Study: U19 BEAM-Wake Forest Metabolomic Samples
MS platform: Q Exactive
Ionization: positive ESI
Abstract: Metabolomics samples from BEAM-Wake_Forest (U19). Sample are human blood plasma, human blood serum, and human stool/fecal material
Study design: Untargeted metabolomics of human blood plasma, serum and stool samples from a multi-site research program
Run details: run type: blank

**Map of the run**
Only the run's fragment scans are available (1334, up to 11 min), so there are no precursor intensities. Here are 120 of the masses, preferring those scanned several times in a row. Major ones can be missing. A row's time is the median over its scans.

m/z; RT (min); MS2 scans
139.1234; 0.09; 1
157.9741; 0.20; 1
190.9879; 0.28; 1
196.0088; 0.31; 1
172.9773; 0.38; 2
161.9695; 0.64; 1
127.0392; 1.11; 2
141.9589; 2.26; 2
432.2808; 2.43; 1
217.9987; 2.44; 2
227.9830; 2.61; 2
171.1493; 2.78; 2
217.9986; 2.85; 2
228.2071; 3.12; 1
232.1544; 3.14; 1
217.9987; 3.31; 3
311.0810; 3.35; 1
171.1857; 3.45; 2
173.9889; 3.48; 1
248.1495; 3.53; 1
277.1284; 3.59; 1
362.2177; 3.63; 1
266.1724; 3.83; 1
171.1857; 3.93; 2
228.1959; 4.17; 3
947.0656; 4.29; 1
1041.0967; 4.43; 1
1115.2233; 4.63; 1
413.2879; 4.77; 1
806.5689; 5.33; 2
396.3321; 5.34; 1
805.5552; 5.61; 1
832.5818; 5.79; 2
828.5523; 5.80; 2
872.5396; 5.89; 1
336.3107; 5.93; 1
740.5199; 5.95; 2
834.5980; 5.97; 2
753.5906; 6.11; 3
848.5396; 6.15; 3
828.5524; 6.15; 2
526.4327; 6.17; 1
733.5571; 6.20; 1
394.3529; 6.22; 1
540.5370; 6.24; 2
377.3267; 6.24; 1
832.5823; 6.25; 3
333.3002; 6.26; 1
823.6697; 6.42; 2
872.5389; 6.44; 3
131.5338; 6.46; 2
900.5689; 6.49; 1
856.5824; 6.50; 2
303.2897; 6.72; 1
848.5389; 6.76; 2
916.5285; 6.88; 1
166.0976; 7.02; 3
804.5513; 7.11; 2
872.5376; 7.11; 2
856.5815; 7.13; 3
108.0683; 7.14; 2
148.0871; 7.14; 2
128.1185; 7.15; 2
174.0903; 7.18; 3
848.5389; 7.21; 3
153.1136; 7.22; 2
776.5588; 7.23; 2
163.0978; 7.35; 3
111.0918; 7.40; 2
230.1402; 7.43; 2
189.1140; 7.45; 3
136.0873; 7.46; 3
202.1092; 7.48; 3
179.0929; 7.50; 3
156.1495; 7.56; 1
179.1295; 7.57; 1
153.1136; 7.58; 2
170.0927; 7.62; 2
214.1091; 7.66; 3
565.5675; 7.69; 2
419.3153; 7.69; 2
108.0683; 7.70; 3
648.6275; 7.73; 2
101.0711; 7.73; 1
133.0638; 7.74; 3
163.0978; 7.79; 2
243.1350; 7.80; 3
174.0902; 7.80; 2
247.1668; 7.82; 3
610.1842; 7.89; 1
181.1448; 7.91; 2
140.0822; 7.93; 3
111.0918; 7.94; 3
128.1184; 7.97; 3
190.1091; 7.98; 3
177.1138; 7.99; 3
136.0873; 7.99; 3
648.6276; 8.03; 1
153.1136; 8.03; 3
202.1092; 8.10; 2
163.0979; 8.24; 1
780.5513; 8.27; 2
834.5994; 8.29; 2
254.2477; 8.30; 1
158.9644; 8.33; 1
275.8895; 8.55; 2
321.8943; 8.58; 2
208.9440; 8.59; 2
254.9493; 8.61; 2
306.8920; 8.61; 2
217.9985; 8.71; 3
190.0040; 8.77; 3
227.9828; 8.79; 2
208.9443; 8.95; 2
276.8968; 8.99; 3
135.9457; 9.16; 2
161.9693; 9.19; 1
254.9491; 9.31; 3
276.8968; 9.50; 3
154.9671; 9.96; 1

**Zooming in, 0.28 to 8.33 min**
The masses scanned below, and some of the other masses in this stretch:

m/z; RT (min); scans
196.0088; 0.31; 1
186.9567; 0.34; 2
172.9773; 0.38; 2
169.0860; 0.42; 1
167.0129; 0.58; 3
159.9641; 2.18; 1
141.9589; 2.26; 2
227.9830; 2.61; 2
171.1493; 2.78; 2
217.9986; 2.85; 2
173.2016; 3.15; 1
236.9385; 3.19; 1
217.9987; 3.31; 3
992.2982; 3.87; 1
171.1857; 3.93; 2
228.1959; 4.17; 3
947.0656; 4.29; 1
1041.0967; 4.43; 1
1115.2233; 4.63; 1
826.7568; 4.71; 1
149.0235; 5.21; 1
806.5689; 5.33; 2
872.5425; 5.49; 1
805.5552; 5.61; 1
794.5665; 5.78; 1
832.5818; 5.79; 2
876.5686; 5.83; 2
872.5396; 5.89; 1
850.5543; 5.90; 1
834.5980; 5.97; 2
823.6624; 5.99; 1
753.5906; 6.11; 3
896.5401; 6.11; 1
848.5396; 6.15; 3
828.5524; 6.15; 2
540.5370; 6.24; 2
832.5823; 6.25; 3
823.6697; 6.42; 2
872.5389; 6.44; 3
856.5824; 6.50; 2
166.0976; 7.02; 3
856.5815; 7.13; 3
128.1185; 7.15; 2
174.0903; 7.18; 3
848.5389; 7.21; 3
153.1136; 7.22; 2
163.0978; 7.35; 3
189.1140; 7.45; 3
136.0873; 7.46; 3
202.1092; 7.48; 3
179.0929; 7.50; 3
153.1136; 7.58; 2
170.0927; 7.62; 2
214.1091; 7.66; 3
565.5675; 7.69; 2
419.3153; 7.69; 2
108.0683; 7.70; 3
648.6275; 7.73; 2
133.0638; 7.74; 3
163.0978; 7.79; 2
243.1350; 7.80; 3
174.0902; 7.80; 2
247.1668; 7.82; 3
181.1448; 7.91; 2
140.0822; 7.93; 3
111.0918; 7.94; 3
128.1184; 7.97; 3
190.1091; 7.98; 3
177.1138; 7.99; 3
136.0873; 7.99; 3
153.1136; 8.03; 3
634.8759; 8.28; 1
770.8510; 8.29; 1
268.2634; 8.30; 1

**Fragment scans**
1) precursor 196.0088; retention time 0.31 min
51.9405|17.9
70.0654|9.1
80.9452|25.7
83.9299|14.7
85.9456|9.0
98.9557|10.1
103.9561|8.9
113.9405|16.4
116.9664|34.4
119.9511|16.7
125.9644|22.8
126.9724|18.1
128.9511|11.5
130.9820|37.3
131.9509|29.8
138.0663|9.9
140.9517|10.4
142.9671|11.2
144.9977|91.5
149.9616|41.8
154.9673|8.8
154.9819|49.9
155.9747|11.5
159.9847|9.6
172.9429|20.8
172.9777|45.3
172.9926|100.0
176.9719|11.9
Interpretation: Reads as inorganic or metal-containing ion.

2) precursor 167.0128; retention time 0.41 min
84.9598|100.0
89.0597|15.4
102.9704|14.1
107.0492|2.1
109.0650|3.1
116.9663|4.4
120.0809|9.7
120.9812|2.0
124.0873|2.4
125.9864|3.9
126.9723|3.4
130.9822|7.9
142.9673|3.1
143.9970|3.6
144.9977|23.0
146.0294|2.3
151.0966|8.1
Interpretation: Reads as inorganic or metal-containing ion.

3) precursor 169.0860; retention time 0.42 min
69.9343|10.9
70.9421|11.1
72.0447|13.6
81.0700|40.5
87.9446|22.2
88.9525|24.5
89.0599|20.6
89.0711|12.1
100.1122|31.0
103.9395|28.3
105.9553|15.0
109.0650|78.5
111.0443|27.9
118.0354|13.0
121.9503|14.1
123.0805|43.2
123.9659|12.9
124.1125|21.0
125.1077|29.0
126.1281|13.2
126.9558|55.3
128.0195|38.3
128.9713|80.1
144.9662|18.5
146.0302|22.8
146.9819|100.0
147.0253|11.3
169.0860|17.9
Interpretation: Likely formula C9H12O3 ([M+H]+, ion C9H13O3+). Some main peaks are unassigned, so the spectrum may be mixed.

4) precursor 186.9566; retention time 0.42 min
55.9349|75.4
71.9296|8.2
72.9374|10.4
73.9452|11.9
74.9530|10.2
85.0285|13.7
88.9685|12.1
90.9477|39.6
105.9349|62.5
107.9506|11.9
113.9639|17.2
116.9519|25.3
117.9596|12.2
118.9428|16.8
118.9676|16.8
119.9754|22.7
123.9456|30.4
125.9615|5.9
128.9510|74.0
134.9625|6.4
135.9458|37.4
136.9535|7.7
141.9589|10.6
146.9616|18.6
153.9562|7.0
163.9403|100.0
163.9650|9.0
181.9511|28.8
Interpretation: Reads as inorganic or metal-containing ion.

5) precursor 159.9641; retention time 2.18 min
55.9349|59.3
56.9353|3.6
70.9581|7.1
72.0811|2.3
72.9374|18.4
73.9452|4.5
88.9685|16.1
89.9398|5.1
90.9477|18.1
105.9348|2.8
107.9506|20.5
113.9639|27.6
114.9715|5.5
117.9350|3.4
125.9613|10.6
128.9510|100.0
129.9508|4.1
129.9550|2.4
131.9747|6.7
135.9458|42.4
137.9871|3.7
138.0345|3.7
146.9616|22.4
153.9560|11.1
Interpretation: Reads as inorganic or metal-containing ion.

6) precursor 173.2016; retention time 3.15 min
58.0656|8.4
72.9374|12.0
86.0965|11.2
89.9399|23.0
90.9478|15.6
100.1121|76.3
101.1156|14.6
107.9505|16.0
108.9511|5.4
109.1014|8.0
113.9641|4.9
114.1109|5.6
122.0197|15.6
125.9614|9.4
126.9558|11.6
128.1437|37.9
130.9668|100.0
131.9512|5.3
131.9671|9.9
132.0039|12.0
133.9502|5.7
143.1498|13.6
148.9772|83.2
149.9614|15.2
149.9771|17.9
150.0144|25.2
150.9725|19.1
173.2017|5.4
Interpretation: Best ion formula, uncertain: C10H25N2+. This spectrum alone may not be enough to confirm it. Some main peaks are unassigned, so the spectrum may be mixed.

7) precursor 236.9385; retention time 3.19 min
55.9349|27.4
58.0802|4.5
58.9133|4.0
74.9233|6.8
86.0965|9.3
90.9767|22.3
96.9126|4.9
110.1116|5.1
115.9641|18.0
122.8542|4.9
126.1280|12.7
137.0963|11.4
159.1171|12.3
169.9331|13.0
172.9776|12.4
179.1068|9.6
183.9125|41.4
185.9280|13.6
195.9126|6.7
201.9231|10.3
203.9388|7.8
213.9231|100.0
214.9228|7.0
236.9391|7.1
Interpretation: Reads as inorganic or metal-containing ion.

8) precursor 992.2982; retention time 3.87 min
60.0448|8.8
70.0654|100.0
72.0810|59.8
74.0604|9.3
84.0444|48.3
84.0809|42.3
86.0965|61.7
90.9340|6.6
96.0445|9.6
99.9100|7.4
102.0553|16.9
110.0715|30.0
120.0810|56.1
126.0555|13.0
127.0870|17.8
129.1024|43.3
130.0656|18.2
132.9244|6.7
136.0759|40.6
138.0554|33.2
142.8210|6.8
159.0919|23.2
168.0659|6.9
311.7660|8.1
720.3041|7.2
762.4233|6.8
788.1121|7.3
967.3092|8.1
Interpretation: Unassigned.

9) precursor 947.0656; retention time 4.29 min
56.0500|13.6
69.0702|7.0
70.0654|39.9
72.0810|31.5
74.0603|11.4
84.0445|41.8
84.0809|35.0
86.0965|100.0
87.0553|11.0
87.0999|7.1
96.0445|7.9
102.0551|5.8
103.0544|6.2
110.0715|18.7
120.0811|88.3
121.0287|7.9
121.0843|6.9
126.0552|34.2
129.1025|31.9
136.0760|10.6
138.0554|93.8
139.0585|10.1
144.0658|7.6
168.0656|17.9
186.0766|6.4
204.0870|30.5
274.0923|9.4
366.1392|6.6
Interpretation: Unknown.

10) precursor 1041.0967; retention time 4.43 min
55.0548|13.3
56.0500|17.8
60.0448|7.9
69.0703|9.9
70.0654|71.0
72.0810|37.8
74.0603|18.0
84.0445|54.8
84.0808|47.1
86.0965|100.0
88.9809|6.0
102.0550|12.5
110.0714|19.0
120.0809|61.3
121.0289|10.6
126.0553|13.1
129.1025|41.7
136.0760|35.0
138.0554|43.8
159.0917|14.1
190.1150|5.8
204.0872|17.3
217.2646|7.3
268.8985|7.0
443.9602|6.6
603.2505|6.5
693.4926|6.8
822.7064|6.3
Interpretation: No annotation.

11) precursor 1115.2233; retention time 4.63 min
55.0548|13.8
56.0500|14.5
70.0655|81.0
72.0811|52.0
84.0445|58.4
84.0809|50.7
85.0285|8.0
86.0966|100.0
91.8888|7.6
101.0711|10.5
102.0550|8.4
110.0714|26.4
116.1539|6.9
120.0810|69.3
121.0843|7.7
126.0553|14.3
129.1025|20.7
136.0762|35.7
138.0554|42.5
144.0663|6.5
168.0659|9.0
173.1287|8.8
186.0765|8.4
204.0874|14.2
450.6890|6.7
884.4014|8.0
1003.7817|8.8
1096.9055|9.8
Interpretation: No annotation.

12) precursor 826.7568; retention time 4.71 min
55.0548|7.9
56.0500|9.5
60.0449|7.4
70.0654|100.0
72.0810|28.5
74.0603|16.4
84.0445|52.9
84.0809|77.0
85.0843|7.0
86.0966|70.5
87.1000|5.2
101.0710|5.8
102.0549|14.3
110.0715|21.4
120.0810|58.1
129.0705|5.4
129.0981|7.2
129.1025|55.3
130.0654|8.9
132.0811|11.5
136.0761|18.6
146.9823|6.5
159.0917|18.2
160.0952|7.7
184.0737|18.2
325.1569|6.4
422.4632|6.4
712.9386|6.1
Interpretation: No confident match or formula.

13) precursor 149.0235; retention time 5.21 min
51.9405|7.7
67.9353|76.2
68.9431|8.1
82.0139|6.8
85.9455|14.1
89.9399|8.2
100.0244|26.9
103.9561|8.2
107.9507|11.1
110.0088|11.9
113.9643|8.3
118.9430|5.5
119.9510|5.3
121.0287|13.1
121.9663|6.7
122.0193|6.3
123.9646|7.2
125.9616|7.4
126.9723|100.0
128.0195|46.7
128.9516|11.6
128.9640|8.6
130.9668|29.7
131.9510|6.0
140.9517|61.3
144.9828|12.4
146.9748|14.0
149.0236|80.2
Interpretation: Best ion formula, uncertain: C8H5O3+. This spectrum alone may not be enough to confirm it. Some main peaks are unassigned, so the spectrum may be mixed.

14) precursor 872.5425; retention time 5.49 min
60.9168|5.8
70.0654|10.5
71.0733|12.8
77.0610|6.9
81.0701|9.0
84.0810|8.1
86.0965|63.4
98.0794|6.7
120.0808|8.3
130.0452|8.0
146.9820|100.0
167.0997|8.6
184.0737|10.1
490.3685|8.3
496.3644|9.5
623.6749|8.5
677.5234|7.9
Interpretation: Unknown.

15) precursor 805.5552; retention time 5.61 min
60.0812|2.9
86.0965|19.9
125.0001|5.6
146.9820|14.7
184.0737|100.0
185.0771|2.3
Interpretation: Best ion formula, uncertain: C44H80NNaO8P+. Class: Glycerophospholipids. What was isolated is the M+1 isotope of that ion.

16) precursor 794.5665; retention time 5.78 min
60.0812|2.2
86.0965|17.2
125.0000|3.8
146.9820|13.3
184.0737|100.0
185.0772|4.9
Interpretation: Best ion formula, uncertain: C45H81NO8P+.
Peaks: 86.0965 = C5H12N+; 184.0737 = C5H15NO4P+

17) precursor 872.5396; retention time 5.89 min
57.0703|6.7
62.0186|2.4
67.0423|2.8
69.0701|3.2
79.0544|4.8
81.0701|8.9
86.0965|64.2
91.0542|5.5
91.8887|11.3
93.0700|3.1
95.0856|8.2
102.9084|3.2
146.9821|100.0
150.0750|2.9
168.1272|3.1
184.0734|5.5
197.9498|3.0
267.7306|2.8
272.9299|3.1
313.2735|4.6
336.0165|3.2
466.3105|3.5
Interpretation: Unknown.

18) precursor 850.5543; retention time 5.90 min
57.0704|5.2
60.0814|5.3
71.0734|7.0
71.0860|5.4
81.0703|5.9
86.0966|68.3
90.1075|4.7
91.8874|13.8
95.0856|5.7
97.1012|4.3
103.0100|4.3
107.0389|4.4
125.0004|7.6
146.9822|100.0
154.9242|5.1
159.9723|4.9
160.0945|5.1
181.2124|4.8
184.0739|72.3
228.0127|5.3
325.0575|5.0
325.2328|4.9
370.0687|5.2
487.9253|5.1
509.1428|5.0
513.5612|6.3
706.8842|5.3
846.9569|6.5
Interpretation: Unassigned.

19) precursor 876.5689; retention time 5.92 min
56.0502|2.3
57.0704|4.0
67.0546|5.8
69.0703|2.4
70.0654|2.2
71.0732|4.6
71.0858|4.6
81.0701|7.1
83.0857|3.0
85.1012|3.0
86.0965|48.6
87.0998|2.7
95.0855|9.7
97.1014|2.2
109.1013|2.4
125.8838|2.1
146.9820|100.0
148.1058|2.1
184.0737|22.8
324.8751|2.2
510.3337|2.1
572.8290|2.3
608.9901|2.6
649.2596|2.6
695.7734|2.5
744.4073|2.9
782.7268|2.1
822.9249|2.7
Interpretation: No annotation.

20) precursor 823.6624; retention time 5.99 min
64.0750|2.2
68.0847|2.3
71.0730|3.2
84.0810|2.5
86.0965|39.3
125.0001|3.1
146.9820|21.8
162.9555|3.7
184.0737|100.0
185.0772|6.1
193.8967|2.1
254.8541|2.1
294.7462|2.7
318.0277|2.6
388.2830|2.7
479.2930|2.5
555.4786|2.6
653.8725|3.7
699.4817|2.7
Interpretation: Best ion formula, uncertain: C46H93N2NaO6P+.
Peaks: 86.0965 = C5H12N+; 146.9820 = C2H5NaO4P+

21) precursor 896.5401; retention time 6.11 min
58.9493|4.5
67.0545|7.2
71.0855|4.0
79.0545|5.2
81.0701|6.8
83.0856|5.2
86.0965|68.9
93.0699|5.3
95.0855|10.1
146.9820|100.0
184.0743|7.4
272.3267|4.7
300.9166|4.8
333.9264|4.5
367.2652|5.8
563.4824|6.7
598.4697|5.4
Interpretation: Unassigned.

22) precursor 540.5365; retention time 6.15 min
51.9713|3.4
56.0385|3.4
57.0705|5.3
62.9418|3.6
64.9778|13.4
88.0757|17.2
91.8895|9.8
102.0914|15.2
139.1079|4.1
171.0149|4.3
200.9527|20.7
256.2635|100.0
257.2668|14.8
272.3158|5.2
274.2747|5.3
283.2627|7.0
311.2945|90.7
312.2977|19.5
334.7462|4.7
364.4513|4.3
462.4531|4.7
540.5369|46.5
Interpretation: Best ion formula, uncertain: C34H70NO3+. Class: Fatty Acyls.
Peaks: 57.0705 = C4H9+; 88.0757 = C4H10NO+; 102.0914 = C5H12NO+; 256.2635 = C16H34NO+; 274.2747 = C16H36NO2+; 283.2627 = C18H35O2+; 311.2945 = C20H39O2+; 540.5369 = C34H70NO3+ precursor

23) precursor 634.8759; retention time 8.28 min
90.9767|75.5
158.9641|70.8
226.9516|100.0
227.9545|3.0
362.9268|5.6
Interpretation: Reads as salt cluster ion.

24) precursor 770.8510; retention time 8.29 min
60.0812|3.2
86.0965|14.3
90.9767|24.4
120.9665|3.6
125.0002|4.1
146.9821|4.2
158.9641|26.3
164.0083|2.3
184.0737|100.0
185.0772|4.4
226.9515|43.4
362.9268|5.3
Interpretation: Reads as salt cluster ion. This scan alone may not settle the call.

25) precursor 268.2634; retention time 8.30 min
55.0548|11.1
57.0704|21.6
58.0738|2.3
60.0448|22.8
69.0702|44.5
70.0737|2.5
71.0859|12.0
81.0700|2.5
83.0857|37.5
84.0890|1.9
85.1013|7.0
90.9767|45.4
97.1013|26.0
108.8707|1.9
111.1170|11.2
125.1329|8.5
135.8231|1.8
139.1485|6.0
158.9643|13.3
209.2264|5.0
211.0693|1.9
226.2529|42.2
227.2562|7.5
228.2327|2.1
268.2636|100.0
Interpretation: Best ion formula, uncertain: C17H34NO+.
Peaks: 55.0548 = C4H7+; 57.0704 = C4H9+; 60.0448 = C2H6NO+; 69.0702 = C5H9+; 71.0859 = C5H11+; 81.0700 = C6H9+; 83.0857 = C6H11+; 85.1013 = C6H13+; 97.1013 = C7H13+; 111.1170 = C8H15+; 125.1329 = C9H17+; 139.1485 = C10H19+; 209.2264 = C15H29+ (loss of C2H5NO); 226.2529 = C15H32N+ (loss of C2H2O); 228.2327 = C14H30NO+ (loss of C3H4); 268.2636 = C17H34NO+ precursor

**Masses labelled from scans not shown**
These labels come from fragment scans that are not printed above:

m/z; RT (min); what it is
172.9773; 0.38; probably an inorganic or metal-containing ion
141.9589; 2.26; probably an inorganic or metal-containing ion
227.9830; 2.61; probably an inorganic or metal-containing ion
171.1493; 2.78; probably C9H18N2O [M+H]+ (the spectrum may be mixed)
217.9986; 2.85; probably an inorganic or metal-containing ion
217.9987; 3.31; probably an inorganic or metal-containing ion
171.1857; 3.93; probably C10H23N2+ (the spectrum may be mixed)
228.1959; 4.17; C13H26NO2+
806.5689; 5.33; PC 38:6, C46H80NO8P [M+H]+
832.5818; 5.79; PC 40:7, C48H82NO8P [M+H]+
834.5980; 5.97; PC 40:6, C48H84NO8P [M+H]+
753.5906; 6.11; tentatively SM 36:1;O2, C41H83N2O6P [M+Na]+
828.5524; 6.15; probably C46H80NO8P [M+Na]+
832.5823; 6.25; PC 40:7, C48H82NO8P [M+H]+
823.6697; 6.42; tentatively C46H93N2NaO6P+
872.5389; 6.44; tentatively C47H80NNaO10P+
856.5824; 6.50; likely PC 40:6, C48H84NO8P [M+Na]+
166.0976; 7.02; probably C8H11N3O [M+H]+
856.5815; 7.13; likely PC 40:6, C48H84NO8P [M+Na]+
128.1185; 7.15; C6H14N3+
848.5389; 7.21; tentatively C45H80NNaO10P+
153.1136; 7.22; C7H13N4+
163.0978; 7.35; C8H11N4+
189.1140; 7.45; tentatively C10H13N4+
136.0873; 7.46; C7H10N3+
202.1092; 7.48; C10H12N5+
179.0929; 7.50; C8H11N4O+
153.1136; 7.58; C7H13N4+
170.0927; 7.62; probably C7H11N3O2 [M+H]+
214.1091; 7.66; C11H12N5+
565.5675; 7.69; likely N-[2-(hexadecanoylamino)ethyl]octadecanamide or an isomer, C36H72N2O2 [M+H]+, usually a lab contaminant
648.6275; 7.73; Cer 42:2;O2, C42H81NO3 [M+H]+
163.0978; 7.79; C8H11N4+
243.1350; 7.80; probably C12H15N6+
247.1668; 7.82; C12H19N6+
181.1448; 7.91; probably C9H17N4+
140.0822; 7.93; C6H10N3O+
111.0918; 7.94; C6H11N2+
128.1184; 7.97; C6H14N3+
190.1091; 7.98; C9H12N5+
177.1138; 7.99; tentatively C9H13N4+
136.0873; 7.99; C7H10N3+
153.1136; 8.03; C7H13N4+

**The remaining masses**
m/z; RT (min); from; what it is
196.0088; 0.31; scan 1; probably an inorganic or metal-containing ion
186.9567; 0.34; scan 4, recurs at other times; probably an inorganic or metal-containing ion (perhaps background, or a peak's tail)
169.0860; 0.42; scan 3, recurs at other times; probably C9H12O3 [M+H]+ (the spectrum may be mixed) (perhaps background, or a peak's tail)
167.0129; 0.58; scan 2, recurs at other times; probably an inorganic or metal-containing ion (perhaps background, or a peak's tail)
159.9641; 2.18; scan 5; probably an inorganic or metal-containing ion
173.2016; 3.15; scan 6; tentatively C10H25N2+ (the spectrum may be mixed)
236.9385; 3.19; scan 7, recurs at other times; probably an inorganic or metal-containing ion (perhaps background, or a peak's tail)
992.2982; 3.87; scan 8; unlabelled
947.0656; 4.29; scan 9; unlabelled
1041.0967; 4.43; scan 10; unlabelled
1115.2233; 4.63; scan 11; unlabelled
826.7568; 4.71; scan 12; unlabelled
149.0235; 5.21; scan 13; tentatively C8H5O3+ (the spectrum may be mixed)
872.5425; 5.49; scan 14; unlabelled
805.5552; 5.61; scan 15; perhaps an isotope peak of C44H80NNaO8P+
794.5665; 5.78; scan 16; tentatively C45H81NO8P+
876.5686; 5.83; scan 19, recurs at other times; unlabelled (perhaps background, or a peak's tail)
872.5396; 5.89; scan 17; unlabelled
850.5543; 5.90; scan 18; unlabelled
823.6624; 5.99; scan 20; tentatively C46H93N2NaO6P+
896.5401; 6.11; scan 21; unlabelled
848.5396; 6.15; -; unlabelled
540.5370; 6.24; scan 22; tentatively C34H70NO3+
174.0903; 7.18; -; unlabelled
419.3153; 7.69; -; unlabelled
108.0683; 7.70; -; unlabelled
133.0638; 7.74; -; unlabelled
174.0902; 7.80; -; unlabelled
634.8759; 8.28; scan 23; probably a salt cluster ion
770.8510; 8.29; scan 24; probably a salt cluster ion
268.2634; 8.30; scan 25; tentatively C17H34NO+